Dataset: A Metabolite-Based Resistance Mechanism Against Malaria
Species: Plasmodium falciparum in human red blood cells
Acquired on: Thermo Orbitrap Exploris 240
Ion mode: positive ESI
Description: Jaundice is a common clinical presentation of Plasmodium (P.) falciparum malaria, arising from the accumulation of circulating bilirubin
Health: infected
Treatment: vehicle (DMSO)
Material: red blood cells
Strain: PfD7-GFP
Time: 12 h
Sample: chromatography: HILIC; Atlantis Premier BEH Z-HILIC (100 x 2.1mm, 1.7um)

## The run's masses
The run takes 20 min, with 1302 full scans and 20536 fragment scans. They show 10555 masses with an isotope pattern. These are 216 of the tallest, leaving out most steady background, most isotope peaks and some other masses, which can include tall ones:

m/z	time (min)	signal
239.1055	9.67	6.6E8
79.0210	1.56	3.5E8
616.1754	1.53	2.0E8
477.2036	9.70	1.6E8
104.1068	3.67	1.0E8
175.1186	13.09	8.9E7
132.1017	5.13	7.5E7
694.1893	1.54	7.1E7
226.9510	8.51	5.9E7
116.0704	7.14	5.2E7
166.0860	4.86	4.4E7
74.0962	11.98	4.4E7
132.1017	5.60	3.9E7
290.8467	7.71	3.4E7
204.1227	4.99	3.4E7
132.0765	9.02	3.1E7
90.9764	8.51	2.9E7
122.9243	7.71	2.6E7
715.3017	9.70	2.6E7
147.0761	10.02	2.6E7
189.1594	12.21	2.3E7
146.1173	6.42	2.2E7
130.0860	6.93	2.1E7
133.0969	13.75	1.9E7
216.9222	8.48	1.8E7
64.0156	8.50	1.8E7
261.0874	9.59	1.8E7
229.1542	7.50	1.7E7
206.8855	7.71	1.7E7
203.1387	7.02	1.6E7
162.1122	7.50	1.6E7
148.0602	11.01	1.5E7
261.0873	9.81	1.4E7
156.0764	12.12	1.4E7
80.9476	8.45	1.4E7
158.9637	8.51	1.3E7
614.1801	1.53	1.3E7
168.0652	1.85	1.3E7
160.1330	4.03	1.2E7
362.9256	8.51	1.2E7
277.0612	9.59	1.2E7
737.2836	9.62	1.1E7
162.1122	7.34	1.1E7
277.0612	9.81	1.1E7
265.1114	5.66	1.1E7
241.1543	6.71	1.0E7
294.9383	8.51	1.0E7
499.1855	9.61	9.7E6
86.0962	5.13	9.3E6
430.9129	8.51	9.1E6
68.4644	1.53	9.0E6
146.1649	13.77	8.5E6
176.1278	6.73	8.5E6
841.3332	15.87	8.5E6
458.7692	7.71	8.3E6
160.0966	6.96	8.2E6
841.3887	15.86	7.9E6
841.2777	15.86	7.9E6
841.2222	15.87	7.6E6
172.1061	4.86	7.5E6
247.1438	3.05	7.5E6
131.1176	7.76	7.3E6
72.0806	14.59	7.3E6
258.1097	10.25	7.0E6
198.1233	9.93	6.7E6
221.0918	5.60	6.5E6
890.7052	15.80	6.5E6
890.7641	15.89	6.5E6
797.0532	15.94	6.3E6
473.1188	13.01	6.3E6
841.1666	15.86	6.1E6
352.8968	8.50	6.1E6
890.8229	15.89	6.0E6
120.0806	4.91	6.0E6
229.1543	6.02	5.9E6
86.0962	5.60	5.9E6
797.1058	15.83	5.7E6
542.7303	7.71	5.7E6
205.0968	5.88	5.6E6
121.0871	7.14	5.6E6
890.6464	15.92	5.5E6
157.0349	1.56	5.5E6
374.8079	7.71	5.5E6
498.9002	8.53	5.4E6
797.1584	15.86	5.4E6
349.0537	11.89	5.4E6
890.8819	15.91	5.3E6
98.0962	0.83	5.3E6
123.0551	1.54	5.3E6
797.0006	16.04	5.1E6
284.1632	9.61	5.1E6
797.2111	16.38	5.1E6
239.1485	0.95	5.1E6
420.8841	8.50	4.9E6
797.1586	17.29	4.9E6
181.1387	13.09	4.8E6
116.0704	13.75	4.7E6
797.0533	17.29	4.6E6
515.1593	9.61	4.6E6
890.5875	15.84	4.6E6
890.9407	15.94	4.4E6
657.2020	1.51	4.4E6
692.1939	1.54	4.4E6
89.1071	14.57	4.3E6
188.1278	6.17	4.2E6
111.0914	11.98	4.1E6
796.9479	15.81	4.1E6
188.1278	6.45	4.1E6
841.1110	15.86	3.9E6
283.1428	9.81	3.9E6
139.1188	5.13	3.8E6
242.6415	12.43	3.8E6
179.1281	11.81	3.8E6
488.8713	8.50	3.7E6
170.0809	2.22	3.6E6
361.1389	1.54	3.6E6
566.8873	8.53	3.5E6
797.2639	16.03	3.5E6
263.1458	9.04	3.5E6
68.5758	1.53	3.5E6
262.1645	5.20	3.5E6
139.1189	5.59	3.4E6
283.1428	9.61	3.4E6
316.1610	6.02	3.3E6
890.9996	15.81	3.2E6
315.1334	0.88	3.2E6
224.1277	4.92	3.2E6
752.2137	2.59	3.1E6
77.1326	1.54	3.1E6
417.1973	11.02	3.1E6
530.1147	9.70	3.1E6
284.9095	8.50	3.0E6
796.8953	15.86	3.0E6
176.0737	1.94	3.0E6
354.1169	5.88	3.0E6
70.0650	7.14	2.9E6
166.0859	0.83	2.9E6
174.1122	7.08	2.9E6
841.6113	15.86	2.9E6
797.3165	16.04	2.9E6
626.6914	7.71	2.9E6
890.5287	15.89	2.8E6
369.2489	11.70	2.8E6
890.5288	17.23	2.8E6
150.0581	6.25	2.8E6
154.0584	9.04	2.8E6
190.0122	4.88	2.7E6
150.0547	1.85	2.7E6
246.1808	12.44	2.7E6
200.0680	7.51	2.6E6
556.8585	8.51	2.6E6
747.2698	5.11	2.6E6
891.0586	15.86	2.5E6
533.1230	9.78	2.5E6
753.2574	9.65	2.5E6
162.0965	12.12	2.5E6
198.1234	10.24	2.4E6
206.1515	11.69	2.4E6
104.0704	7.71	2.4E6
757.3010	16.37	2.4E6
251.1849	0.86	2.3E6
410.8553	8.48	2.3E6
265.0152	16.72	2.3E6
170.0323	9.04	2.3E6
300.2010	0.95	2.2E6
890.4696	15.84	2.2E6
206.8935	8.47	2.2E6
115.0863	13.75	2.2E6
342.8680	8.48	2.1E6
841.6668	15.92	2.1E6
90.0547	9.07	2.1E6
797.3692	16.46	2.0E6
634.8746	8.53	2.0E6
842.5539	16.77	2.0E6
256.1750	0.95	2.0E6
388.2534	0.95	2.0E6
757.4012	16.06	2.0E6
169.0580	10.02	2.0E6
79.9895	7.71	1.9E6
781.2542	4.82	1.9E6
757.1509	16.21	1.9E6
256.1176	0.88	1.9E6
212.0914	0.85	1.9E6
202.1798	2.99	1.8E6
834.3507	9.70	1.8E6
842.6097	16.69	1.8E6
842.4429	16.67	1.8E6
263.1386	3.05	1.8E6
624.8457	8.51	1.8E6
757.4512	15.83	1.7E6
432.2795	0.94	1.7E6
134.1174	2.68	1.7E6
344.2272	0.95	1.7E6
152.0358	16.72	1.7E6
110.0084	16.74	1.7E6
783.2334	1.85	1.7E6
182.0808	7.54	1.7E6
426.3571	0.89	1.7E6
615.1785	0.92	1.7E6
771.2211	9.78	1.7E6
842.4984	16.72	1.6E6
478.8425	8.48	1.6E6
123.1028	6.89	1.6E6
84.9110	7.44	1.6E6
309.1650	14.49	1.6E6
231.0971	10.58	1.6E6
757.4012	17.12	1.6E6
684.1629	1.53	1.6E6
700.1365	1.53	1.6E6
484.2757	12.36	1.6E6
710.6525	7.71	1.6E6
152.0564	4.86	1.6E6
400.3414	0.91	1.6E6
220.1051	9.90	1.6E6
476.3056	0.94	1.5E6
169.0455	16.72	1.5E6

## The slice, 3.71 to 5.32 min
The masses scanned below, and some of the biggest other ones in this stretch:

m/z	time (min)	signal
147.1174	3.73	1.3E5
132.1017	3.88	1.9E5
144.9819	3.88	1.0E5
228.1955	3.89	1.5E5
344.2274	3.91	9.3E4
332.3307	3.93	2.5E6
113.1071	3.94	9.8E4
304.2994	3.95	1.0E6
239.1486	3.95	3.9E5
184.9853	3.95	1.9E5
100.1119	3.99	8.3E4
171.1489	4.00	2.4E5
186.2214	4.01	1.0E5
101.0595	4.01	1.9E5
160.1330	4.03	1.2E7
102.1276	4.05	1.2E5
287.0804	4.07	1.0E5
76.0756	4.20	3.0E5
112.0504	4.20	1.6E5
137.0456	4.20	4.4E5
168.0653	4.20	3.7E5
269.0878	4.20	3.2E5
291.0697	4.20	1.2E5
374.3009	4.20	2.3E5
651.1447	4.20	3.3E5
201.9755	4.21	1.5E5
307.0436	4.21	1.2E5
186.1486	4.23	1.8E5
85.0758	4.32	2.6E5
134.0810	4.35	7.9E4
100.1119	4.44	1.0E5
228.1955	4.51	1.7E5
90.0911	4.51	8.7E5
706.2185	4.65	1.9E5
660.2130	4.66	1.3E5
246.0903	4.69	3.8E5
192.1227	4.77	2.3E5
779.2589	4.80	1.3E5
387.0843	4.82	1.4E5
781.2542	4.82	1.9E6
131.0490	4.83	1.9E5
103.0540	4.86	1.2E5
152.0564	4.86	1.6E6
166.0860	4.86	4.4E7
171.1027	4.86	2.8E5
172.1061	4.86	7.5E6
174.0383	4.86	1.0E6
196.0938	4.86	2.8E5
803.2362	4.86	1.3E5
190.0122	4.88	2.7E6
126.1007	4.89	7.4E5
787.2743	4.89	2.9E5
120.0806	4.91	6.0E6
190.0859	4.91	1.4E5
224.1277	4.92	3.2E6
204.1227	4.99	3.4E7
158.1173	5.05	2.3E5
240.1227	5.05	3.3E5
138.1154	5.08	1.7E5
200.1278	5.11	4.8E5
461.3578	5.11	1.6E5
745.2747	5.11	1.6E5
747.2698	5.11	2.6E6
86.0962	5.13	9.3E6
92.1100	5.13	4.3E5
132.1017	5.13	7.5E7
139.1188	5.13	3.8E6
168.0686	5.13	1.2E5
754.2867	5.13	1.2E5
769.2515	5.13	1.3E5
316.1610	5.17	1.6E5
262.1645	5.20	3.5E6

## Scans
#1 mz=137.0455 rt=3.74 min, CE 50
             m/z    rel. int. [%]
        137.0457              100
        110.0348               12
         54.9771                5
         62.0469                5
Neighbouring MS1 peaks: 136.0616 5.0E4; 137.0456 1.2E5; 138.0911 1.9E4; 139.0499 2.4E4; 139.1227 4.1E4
C5H5N4O+; most likely C5H4N4O as [M+H]+. No structure assigned. (p = 0.92).
Chance of each structure for C5H4N4O [M+H]+:
Allopurinol, Oc1ncnc2n[nH]cc12 (48%)
1,8-dihydropurin-6-one, O=c1[nH]cnc2c1=NCN=2 (4%)
8H-purin-2-ol, Oc1ncc2c(n1)=NCN=2 (3%)
none of these (45%)
Peak formulas, by exact mass:
110.0348 = C4H4N3O+ (loss of HCN)
137.0457 = C5H5N4O+ (precursor)

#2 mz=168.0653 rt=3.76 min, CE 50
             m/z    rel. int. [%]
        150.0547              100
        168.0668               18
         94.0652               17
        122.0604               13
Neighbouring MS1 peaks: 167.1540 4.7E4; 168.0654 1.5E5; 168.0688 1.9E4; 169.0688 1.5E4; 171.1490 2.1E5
C8H10NO3+; most likely C8H9NO3 as [M+H]+. No structure assigned. (p = 1.00). Likely class: Pyridines and derivatives.
Chance of each structure for C8H9NO3 [M+H]+:
Pyridoxal, Cc1ncc(CO)c(C=O)c1O (15%)
none of these (85%)
Peak formulas, by exact mass:
94.0652 = C6H8N+ (loss of C2H2O3)
122.0604 = C7H8NO+ (loss of CH2O2)
150.0547 = C8H8NO2+ (loss of H2O)
168.0668 = C8H10NO3+ (precursor)

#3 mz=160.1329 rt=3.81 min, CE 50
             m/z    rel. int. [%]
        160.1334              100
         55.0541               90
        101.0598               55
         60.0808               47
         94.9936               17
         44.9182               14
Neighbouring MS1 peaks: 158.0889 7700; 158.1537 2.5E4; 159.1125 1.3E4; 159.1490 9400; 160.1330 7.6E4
Composition C8H18NO2+; not identified further. (p = 1.00).
Peak formulas, by exact mass:
55.0541 = C4H7+
60.0808 = C3H10N+
101.0598 = C5H9O2+ (loss of C3H9N)
160.1334 = C8H18NO2+ (precursor)

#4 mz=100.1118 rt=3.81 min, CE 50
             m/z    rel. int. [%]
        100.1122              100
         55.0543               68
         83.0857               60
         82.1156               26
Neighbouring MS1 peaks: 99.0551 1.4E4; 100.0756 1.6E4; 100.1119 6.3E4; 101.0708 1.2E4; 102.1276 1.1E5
Composition C6H14N+; not identified further. (p = 1.00).
Peak formulas, by exact mass:
55.0543 = C4H7+ (loss of C2H7N)
83.0857 = C6H11+ (loss of NH3)
100.1122 = C6H14N+ (precursor)

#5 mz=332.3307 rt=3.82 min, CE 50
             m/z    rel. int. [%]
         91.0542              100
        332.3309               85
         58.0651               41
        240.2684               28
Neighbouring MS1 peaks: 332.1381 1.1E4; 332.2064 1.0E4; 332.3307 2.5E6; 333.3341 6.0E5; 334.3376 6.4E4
[M]+ of C23H42N: Benzyl-dimethyl-tetradecylammonium, CCCCCCCCCCCCCC[N+](C)(C)Cc1ccccc1, or an isomer much like it. (p = 0.97). Likely class: Benzene and substituted derivatives.
Peak formulas, by exact mass:
58.0651 = C3H8N+
91.0542 = C7H7+
240.2684 = C16H34N+ (loss of C7H8)
332.3309 = C23H42N+ (precursor)

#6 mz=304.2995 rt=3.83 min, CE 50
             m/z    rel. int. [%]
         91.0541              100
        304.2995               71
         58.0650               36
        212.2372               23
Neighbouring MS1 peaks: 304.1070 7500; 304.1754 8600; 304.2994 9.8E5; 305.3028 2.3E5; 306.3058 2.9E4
[M]+ of C21H38N: Benzododecinium, CCCCCCCCCCCC[N+](C)(C)Cc1ccccc1, or an isomer much like it. (p = 0.97). Likely class: Benzene and substituted derivatives.
Peak formulas, by exact mass:
58.0650 = C3H8N+
91.0541 = C7H7+
212.2372 = C14H30N+ (loss of C7H8)
304.2995 = C21H38N+ (precursor)

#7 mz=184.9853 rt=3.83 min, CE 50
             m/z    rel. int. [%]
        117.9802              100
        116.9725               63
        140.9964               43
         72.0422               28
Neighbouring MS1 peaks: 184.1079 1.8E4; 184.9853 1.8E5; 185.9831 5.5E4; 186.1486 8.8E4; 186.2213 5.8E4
Likely inorganic or metal-containing ion. (p = 0.65)

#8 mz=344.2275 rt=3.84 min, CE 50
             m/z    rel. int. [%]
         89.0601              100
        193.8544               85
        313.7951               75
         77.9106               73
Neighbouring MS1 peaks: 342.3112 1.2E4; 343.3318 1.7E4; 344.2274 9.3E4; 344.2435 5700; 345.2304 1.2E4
Tentatively heptaethylene glycol, OCCOCCOCCOCCOCCOCCOCCO (C14H30O8, [M+NH4]+). Much of the strong signal is not assigned to this ion.

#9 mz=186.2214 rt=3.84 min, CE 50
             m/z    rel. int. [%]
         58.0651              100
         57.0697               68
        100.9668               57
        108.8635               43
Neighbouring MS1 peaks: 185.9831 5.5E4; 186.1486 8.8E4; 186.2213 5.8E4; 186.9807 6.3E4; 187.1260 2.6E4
Composition C12H28N+; not identified further. (p = 1.00). Likely class: Organonitrogen compounds.
Peak formulas, by exact mass:
57.0697 = C4H9+
58.0651 = C3H8N+

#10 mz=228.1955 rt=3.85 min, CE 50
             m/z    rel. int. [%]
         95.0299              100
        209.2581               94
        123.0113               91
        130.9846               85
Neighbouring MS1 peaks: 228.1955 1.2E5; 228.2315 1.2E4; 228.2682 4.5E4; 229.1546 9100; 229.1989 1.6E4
Tentative composition C13H26NO2+. Much of the strong signal is not assigned to this ion.

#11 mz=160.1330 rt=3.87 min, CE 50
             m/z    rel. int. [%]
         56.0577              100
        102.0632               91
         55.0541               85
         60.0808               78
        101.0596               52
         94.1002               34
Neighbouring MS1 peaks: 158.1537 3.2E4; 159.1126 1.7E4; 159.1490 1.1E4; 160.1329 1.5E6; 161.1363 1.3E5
Composition C8H18NO2+; not identified further.

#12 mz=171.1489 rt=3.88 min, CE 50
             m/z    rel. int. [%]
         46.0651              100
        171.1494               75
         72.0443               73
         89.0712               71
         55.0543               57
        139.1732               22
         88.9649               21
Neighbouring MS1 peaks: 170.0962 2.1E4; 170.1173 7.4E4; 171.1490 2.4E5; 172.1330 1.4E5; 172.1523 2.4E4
[M+H]+ of C9H18N2O: 3-Cyclohexyl-1,1-dimethylurea, CN(C)C(=O)NC1CCCCC1. (p = 0.90). Likely class: Organic carbonic acids and derivatives.
Chance of each structure for C9H18N2O [M+H]+:
3-Cyclohexyl-1,1-dimethylurea, CN(C)C(=O)NC1CCCCC1 (90%)
none of these (10%)
Peak formulas, by exact mass:
46.0651 = C2H8N+
55.0543 = C4H7+
72.0443 = C3H6NO+ (loss of C6H13N)
89.0712 = C3H9N2O+ (loss of C6H10)
171.1494 = C9H19N2O+ (precursor)

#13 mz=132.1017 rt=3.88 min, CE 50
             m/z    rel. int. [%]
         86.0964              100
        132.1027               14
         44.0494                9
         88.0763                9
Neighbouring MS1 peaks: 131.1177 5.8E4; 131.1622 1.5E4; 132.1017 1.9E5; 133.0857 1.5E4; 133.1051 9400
C6H14NO2+; most likely C6H13NO2 as [M+H]+. No structure assigned. (p = 0.87). Likely class: Carboxylic acids and derivatives.
Chance of each structure for C6H13NO2 [M+H]+:
Leucine, CC(C)CC(N)C(=O)O (14%)
none of these (86%)
Peak formulas, by exact mass:
44.0494 = C2H6N+ (loss of C4H8O2)
86.0964 = C5H12N+ (loss of CH2O2)
88.0763 = C4H10NO+ (loss of C2H4O)
132.1027 = C6H14NO2+ (precursor)

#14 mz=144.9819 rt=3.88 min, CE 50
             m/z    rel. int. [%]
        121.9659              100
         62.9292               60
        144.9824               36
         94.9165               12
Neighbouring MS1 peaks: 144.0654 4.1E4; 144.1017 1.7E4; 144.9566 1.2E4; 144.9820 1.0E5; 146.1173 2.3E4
Likely inorganic or metal-containing ion. A better scan would help confirm this. (p = 0.78)

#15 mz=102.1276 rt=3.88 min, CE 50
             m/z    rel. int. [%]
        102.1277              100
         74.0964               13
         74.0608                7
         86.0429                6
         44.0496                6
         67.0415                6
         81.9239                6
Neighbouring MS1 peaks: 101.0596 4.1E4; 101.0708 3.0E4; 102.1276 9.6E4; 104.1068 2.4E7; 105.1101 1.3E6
Tentatively Triethylamine, CCN(CC)CC (C6H15N, [M+H]+).

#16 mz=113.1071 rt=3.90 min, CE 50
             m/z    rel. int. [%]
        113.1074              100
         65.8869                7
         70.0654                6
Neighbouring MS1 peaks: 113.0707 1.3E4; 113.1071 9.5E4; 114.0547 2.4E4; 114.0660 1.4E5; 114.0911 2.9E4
Composition C6H13N2+; not identified further. A better scan would help confirm this.

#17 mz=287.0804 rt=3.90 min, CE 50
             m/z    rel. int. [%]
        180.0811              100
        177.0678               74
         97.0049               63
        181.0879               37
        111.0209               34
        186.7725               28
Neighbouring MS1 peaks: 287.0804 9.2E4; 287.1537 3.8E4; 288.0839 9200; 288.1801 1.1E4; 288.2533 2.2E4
Tentative composition C9H21O6P2+. (p = 0.70).
Chance of each structure for C9H20O6P2 [M+H]+:
CCC1(COP(C)(=O)OC)COP(C)(=O)OC1 (37%)
none of these (63%)
Peak formulas, by exact mass:
97.0049 = CH6O3P+
111.0209 = C2H8O3P+
177.0678 = C7H14O3P+

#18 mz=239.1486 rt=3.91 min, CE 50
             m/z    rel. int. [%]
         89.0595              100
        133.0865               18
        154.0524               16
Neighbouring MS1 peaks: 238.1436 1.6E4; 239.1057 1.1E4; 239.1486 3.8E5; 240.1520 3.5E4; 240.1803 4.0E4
C10H23O6+; most likely C10H22O6 as [M+H]+. No structure assigned. (p = 0.76).
Chance of each structure for C10H22O6 [M+H]+:
pentaethylene glycol, OCCOCCOCCOCCOCCO (42%)
none of these (58%)
Peak formulas, by exact mass:
89.0595 = C4H9O2+
133.0865 = C6H13O3+

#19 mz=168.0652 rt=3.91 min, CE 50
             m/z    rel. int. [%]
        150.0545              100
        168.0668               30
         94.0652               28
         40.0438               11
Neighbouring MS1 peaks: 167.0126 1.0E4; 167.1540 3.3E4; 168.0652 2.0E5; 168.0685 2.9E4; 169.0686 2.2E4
C8H10NO3+; most likely C8H9NO3 as [M+H]+. No structure assigned. (p = 0.83).
Chance of each structure for C8H9NO3 [M+H]+:
Pyridoxal, Cc1ncc(CO)c(C=O)c1O (34%)
none of these (66%)
Peak formulas, by exact mass:
94.0652 = C6H8N+ (loss of C2H2O3)
150.0545 = C8H8NO2+ (loss of H2O)
168.0668 = C8H10NO3+ (precursor)

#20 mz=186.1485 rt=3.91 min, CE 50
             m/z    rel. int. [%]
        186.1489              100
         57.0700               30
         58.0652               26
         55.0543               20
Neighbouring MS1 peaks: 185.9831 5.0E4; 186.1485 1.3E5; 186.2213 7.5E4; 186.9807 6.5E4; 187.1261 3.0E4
C10H20NO2+; most likely C10H19NO2 as [M+H]+. No structure assigned. (p = 0.72) The spectrum may be mixed.
Peak formulas, by exact mass:
55.0543 = C4H7+
57.0700 = C4H9+
58.0652 = C3H8N+
186.1489 = C10H20NO2+ (precursor)

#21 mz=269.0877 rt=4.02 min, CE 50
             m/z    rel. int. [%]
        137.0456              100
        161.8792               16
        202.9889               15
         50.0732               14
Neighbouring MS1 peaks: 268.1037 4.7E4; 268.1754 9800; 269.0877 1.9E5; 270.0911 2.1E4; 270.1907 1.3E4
Composition C10H13N4O5+; not identified further. (p = 0.95).
Chance of each structure for C10H12N4O5 [M+H]+:
Inosine, O=c1nc[nH]c2c1ncn2C1OC(CO)C(O)C1O (37%)
Allopurinol riboside, OCC1OC(n2ncc3c(O)ncnc32)C(O)C1O (7%)
none of these (56%)
Peak formulas, by exact mass:
137.0456 = C5H5N4O+

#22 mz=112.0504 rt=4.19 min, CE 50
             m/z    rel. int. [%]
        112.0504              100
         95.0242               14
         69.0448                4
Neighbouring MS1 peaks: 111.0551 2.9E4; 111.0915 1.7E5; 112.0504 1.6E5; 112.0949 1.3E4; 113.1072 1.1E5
Composition C4H6N3O+; not identified further. May be an in-source fragment. (p = 1.00).
Peak formulas, by exact mass:
69.0448 = C3H5N2+ (loss of HNCO)
95.0242 = C4H3N2O+ (loss of NH3)
112.0504 = C4H6N3O+ (precursor)

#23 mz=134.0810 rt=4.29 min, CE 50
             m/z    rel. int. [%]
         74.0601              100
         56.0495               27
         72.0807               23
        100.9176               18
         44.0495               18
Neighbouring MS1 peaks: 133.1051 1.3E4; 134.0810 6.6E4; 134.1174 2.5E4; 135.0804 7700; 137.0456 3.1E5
C5H12NO3+; most likely C5H11NO3 as [M+H]+. No structure assigned. (p = 0.98). Likely class: Carboxylic acids and derivatives.
Peak formulas, by exact mass:
44.0495 = C2H6N+ (loss of C3H6O3)
56.0495 = C3H6N+ (loss of C2H6O3)
72.0807 = C4H10N+ (loss of CH2O3)
74.0601 = C3H8NO+ (loss of C2H4O2)

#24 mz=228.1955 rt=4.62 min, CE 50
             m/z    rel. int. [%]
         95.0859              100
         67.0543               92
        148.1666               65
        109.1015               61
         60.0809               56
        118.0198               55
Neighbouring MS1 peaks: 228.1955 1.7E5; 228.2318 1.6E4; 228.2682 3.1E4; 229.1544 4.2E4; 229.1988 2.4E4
Composition C13H26NO2+; not identified further. (p = 1.00).
Peak formulas, by exact mass:
60.0809 = C3H10N+
67.0543 = C5H7+
95.0859 = C7H11+
109.1015 = C8H13+

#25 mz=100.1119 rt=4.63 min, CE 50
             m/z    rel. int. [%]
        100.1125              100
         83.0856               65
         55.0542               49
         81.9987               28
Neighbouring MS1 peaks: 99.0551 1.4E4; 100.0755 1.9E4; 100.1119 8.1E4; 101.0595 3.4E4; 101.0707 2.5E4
Composition C6H14N+; not identified further. (p = 1.00).
Peak formulas, by exact mass:
55.0542 = C4H7+ (loss of C2H7N)
83.0856 = C6H11+ (loss of NH3)
100.1125 = C6H14N+ (precursor)

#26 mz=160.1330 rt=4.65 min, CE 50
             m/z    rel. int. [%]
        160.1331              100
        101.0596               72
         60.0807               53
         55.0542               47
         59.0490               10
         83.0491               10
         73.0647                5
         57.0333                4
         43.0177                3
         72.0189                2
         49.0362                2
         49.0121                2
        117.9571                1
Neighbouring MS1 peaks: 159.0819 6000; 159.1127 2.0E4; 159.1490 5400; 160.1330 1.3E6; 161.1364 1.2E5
Composition C8H18NO2+; not identified further. (p = 1.00).
Peak formulas, by exact mass:
43.0177 = C2H3O+
55.0542 = C4H7+
57.0333 = C3H5O+
59.0490 = C3H7O+
60.0807 = C3H10N+
73.0647 = C4H9O+ (loss of C4H9NO)
83.0491 = C5H7O+
101.0596 = C5H9O2+ (loss of C3H9N)
160.1331 = C8H18NO2+ (precursor)

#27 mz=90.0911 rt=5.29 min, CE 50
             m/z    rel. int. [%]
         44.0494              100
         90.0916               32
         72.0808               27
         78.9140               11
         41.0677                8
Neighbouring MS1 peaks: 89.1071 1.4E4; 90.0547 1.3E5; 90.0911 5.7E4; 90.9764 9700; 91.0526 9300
[M+H]+ of C4H11NO, probably Dimethylethanolamine, CN(C)CCO. (p = 0.71) Likely class: Organonitrogen compounds. The spectrum may be mixed.
Chance of each structure for C4H11NO [M+H]+:
Dimethylethanolamine, CN(C)CCO (71%)
2-(ethylamino)ethanol, CCNCCO (6%)
none of these (23%)
Peak formulas, by exact mass:
44.0494 = C2H6N+ (loss of C2H6O)
72.0808 = C4H10N+ (loss of H2O)
90.0916 = C4H12NO+ (precursor)

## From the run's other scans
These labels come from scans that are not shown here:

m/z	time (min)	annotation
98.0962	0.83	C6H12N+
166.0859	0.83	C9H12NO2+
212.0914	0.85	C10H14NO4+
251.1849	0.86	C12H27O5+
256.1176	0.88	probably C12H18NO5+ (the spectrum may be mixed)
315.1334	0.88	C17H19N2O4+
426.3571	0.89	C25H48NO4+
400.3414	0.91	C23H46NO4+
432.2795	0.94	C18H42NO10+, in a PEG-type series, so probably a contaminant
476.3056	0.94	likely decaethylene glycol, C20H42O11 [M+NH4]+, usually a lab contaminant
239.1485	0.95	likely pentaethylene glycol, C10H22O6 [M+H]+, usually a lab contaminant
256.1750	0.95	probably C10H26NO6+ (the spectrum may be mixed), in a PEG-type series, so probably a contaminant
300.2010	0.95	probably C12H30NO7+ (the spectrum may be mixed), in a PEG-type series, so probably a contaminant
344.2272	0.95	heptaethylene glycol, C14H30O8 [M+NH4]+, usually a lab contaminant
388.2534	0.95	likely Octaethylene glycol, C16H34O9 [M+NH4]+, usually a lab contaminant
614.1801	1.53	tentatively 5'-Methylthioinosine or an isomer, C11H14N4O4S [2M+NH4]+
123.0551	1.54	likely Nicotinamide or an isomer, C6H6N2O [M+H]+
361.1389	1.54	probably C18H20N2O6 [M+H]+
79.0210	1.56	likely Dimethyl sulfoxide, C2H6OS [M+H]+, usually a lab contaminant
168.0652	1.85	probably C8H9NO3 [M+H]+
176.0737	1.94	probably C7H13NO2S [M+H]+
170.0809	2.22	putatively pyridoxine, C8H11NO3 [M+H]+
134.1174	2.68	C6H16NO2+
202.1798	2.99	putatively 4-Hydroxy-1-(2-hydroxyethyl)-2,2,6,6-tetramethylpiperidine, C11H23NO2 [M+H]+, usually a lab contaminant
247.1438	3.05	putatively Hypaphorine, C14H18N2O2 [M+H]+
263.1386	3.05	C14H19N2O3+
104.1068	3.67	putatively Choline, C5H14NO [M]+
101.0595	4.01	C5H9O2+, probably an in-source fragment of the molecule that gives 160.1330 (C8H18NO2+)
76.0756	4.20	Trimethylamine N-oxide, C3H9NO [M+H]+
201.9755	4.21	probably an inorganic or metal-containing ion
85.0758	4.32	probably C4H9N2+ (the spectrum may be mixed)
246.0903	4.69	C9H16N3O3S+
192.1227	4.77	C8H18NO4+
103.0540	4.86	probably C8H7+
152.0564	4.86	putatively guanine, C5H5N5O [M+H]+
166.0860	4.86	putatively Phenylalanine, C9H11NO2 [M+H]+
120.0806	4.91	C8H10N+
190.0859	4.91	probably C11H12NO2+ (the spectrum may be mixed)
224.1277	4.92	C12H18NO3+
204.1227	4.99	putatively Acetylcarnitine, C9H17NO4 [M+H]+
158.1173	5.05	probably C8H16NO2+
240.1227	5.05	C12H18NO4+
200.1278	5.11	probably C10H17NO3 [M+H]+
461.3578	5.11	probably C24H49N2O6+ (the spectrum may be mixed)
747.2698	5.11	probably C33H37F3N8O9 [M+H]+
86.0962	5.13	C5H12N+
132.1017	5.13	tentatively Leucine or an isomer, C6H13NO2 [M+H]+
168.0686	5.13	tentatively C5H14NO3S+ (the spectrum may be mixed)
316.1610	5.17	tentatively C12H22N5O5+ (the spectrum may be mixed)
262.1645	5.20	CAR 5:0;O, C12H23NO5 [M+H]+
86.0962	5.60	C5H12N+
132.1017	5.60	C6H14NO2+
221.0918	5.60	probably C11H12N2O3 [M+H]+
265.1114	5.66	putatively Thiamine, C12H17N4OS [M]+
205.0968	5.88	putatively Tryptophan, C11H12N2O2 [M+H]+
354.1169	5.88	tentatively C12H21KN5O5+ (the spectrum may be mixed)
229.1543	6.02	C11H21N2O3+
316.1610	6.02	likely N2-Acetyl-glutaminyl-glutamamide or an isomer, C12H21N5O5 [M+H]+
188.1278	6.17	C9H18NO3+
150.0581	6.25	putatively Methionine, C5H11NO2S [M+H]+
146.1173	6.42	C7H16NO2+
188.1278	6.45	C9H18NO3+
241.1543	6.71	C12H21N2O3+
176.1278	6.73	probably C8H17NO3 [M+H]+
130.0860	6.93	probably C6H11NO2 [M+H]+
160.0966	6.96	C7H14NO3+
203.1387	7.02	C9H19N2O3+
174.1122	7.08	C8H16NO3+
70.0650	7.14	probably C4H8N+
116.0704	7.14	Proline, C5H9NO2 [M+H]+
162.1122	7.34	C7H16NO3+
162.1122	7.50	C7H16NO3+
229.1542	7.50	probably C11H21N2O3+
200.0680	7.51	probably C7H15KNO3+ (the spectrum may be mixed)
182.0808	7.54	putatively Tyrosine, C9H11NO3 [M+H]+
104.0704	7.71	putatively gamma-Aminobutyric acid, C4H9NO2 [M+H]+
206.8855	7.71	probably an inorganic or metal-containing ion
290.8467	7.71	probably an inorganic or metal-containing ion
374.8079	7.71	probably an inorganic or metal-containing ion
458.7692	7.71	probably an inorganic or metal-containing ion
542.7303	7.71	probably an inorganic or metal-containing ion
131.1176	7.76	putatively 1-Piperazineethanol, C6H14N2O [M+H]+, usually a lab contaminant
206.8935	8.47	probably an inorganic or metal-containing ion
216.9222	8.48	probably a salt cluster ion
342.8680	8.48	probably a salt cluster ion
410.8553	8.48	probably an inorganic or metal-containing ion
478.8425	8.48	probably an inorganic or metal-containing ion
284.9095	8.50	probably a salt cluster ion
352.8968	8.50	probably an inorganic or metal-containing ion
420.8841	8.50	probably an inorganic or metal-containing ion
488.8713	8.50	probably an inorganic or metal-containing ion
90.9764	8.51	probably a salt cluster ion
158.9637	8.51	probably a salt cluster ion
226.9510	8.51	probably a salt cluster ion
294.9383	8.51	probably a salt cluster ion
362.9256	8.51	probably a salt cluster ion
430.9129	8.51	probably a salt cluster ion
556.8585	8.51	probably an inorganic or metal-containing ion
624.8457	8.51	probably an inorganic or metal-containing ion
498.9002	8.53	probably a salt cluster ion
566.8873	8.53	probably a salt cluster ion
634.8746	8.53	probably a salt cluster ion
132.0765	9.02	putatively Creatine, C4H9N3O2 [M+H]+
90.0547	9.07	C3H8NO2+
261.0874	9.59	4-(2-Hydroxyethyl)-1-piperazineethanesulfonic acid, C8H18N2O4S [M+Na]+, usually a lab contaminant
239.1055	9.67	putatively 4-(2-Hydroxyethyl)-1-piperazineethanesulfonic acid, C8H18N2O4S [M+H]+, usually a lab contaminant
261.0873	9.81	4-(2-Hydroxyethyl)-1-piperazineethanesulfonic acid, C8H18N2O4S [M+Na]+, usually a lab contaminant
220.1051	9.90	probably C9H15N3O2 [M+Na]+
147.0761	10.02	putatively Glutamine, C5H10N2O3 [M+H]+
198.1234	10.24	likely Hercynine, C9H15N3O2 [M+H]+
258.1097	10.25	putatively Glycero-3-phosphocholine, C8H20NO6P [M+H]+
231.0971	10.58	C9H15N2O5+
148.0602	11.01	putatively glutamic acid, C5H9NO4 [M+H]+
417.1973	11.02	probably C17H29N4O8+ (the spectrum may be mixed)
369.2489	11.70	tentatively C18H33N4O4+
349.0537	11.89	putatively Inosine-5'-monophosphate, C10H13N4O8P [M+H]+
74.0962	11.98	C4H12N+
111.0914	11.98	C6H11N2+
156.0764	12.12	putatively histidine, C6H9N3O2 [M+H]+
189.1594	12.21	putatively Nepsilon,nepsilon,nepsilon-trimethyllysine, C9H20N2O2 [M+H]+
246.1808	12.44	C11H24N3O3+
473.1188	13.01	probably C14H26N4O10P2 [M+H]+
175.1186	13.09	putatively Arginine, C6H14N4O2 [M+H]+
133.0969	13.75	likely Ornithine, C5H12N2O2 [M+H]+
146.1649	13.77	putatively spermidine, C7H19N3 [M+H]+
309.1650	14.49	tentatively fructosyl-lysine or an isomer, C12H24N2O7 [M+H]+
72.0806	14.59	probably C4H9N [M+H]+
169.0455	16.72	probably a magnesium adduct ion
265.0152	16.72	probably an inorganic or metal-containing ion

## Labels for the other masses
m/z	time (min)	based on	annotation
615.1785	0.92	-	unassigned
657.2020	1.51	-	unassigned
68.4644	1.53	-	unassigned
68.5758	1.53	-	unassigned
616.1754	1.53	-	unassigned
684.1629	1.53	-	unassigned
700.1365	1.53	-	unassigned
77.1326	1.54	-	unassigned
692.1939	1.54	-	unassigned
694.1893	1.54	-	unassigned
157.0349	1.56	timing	probably [2M+H]+ of the molecule that gives 79.0210 (likely Dimethyl sulfoxide), usually a lab contaminant
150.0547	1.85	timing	probably [M+H-H2O]+ of the molecule that gives 168.0652 (C8H9NO3)
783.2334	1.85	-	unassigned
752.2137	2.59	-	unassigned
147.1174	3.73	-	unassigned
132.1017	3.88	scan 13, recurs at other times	probably C6H13NO2 [M+H]+ (perhaps background, or a peak's tail)
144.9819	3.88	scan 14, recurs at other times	probably an inorganic or metal-containing ion (perhaps background, or a peak's tail)
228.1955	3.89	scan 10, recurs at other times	tentatively C13H26NO2+ (the spectrum may be mixed) (perhaps background, or a peak's tail)
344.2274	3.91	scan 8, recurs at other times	tentatively heptaethylene glycol, C14H30O8 [M+NH4]+ (the spectrum may be mixed), usually a lab contaminant (perhaps background, or a peak's tail)
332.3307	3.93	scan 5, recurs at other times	Benzyl-dimethyl-tetradecylammonium or an isomer, C23H42N [M]+, usually a lab contaminant (perhaps background, or a peak's tail)
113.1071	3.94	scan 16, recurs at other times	probably C6H13N2+ (perhaps background, or a peak's tail)
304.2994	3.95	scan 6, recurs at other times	Benzododecinium or an isomer, C21H38N [M]+, usually a lab contaminant (perhaps background, or a peak's tail)
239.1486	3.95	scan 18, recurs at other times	probably C10H22O6 [M+H]+ (perhaps background, or a peak's tail)
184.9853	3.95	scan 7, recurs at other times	probably an inorganic or metal-containing ion (perhaps background, or a peak's tail)
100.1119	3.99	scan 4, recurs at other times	C6H14N+ (perhaps background, or a peak's tail)
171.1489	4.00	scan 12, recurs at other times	3-Cyclohexyl-1,1-dimethylurea, C9H18N2O [M+H]+ (perhaps background, or a peak's tail)
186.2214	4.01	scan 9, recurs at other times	C12H28N+ (perhaps background, or a peak's tail)
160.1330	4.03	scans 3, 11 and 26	C8H18NO2+
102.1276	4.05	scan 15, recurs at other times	tentatively Triethylamine, C6H15N [M+H]+, usually a lab contaminant (perhaps background, or a peak's tail)
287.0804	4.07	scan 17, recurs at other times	tentatively C9H21O6P2+ (perhaps background, or a peak's tail)
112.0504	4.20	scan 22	C4H6N3O+
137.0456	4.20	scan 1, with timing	C5H5N4O+, probably an in-source fragment of the molecule that gives 269.0878 (C10H12N4O5)
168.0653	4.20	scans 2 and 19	probably C8H9NO3 [M+H]+
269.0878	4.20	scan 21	C10H13N4O5+, which with 291.0697, 307.0436 and 137.0456 fits [M+H]+ of C10H12N4O5
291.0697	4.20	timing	probably [M+Na]+ of the molecule that gives 269.0878 (C10H12N4O5)
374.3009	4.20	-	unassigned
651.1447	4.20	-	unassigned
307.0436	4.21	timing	probably [M+K]+ of the molecule that gives 269.0878 (C10H12N4O5)
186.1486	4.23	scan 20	probably C10H19NO2 [M+H]+ (the spectrum may be mixed)
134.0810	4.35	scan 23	probably C5H11NO3 [M+H]+
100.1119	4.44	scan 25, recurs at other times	C6H14N+ (perhaps background, or a peak's tail)
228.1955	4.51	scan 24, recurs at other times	C13H26NO2+ (perhaps background, or a peak's tail)
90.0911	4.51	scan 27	likely Dimethylethanolamine, C4H11NO [M+H]+ (the spectrum may be mixed)
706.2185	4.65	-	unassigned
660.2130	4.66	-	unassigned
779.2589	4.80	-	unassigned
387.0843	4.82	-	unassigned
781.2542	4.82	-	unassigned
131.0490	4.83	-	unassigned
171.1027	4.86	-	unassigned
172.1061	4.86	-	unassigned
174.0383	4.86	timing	probably [M+Na]+ of the molecule that gives 152.0564 (putatively guanine)
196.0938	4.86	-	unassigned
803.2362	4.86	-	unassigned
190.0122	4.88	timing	probably [M+K]+ of the molecule that gives 152.0564 (putatively guanine)
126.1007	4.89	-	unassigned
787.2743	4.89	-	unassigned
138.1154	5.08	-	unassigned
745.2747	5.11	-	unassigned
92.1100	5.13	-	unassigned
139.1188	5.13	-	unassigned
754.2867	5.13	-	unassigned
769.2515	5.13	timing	probably [M+Na]+ of the molecule that gives 747.2698 (C33H37F3N8O9)
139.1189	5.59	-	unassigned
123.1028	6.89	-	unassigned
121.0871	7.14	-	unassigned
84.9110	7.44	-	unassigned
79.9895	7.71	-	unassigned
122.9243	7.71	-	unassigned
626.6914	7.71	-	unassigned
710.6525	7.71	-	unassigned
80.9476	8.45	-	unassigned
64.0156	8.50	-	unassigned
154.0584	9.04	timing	probably [M+Na]+ of the molecule that gives 132.0765 (putatively Creatine)
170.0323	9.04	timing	probably [M+K]+ of the molecule that gives 132.0765 (putatively Creatine)
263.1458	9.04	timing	probably [2M+H]+ of the molecule that gives 132.0765 (putatively Creatine)
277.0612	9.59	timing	probably [M+K]+ of the molecule that gives 261.0874 (C8H18N2O4S), usually a lab contaminant
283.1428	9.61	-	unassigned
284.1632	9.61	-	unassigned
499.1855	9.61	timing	probably [2M+Na]+ of the molecule that gives 261.0874 (C8H18N2O4S), usually a lab contaminant
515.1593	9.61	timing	probably [2M+K]+ of the molecule that gives 261.0874 (C8H18N2O4S), usually a lab contaminant
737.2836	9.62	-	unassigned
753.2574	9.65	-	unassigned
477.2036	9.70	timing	probably [2M+H]+ of the molecule that gives 239.1055 (C8H18N2O4S), usually a lab contaminant
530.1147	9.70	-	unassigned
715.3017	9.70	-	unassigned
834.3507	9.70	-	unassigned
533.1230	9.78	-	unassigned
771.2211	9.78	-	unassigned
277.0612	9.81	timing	probably [M+K]+ of the molecule that gives 261.0873 (C8H18N2O4S), usually a lab contaminant
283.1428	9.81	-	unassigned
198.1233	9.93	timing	probably [M+H]+ of the molecule that gives 220.1051 (C9H15N3O2)
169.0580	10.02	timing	probably [M+Na]+ of the molecule that gives 147.0761 (putatively Glutamine)
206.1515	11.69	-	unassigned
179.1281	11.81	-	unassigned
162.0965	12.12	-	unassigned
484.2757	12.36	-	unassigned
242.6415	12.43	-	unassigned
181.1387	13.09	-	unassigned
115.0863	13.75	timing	probably [M+H-H2O]+ of the molecule that gives 133.0969 (likely Ornithine)
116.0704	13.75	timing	probably [M+H-NH3]+ of the molecule that gives 133.0969 (likely Ornithine)
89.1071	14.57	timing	probably [M+NH4]+ of the molecule that gives 72.0806 (C4H9N)
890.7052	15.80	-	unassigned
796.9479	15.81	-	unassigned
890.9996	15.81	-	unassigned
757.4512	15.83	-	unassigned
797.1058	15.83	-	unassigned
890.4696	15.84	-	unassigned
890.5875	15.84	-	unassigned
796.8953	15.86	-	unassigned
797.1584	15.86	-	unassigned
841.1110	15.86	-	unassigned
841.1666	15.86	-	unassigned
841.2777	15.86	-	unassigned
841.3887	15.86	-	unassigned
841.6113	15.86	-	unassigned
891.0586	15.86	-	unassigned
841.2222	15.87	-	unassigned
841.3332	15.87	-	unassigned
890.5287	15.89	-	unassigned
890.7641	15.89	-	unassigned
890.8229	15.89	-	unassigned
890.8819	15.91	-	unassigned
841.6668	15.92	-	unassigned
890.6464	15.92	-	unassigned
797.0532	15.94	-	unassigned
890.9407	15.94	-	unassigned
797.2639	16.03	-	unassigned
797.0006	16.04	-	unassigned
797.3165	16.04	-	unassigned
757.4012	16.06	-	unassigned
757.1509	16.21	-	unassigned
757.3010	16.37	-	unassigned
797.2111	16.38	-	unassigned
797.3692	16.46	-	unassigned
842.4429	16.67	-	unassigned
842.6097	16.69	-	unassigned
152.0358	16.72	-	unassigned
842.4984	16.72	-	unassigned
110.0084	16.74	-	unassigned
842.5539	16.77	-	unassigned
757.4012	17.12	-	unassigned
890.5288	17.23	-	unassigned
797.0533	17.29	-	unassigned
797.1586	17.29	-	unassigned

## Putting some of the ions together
- At 1.56 min, 2 masses probably come from one molecule, likely Dimethyl sulfoxide (C2H6OS), usually a lab contaminant: 79.0210 [M+H]+ and 157.0349 [2M+H]+.
- At 1.85 min, 2 masses probably come from one molecule, C8H9NO3: 168.0652 [M+H]+ and 150.0547 [M+H-H2O]+.
- At 4.20 min, 4 masses probably come from one molecule, C10H12N4O5: 269.0878 [M+H]+, 291.0697 [M+Na]+, 307.0436 [M+K]+ and 137.0456 fragment.
- At 4.86 min, 3 masses probably come from one molecule, putatively guanine (C5H5N5O): 152.0564 [M+H]+, 174.0383 [M+Na]+ and 190.0122 [M+K]+.
- At 5.11 min, 2 masses probably come from one molecule, C33H37F3N8O9: 747.2698 [M+H]+ and 769.2515 [M+Na]+.
- At 9.02 min, 4 masses probably come from one molecule, putatively Creatine (C4H9N3O2): 132.0765 [M+H]+, 154.0584 [M+Na]+, 170.0323 [M+K]+ and 263.1458 [2M+H]+.
- At 9.59 min, 4 masses probably come from one molecule, 4-(2-Hydroxyethyl)-1-piperazineethanesulfonic acid (C8H18N2O4S), usually a lab contaminant: 261.0874 [M+Na]+, 277.0612 [M+K]+, 499.1855 [2M+Na]+ and 515.1593 [2M+K]+.
- At 9.67 min, 2 masses probably come from one molecule, putatively 4-(2-Hydroxyethyl)-1-piperazineethanesulfonic acid (C8H18N2O4S), usually a lab contaminant: 239.1055 [M+H]+ and 477.2036 [2M+H]+.
- At 9.81 min, 2 masses probably come from one molecule, 4-(2-Hydroxyethyl)-1-piperazineethanesulfonic acid (C8H18N2O4S), usually a lab contaminant: 261.0873 [M+Na]+ and 277.0612 [M+K]+.
- At 9.90 min, 2 masses probably come from one molecule, C9H15N3O2: 220.1051 [M+Na]+ and 198.1233 [M+H]+.
- At 10.02 min, 2 masses probably come from one molecule, putatively Glutamine (C5H10N2O3): 147.0761 [M+H]+ and 169.0580 [M+Na]+.
- At 13.75 min, 3 masses probably come from one molecule, likely Ornithine (C5H12N2O2): 133.0969 [M+H]+, 115.0863 [M+H-H2O]+ and 116.0704 [M+H-NH3]+.
- At 14.59 min, 2 masses probably come from one molecule, C4H9N: 72.0806 [M+H]+ and 89.1071 [M+NH4]+.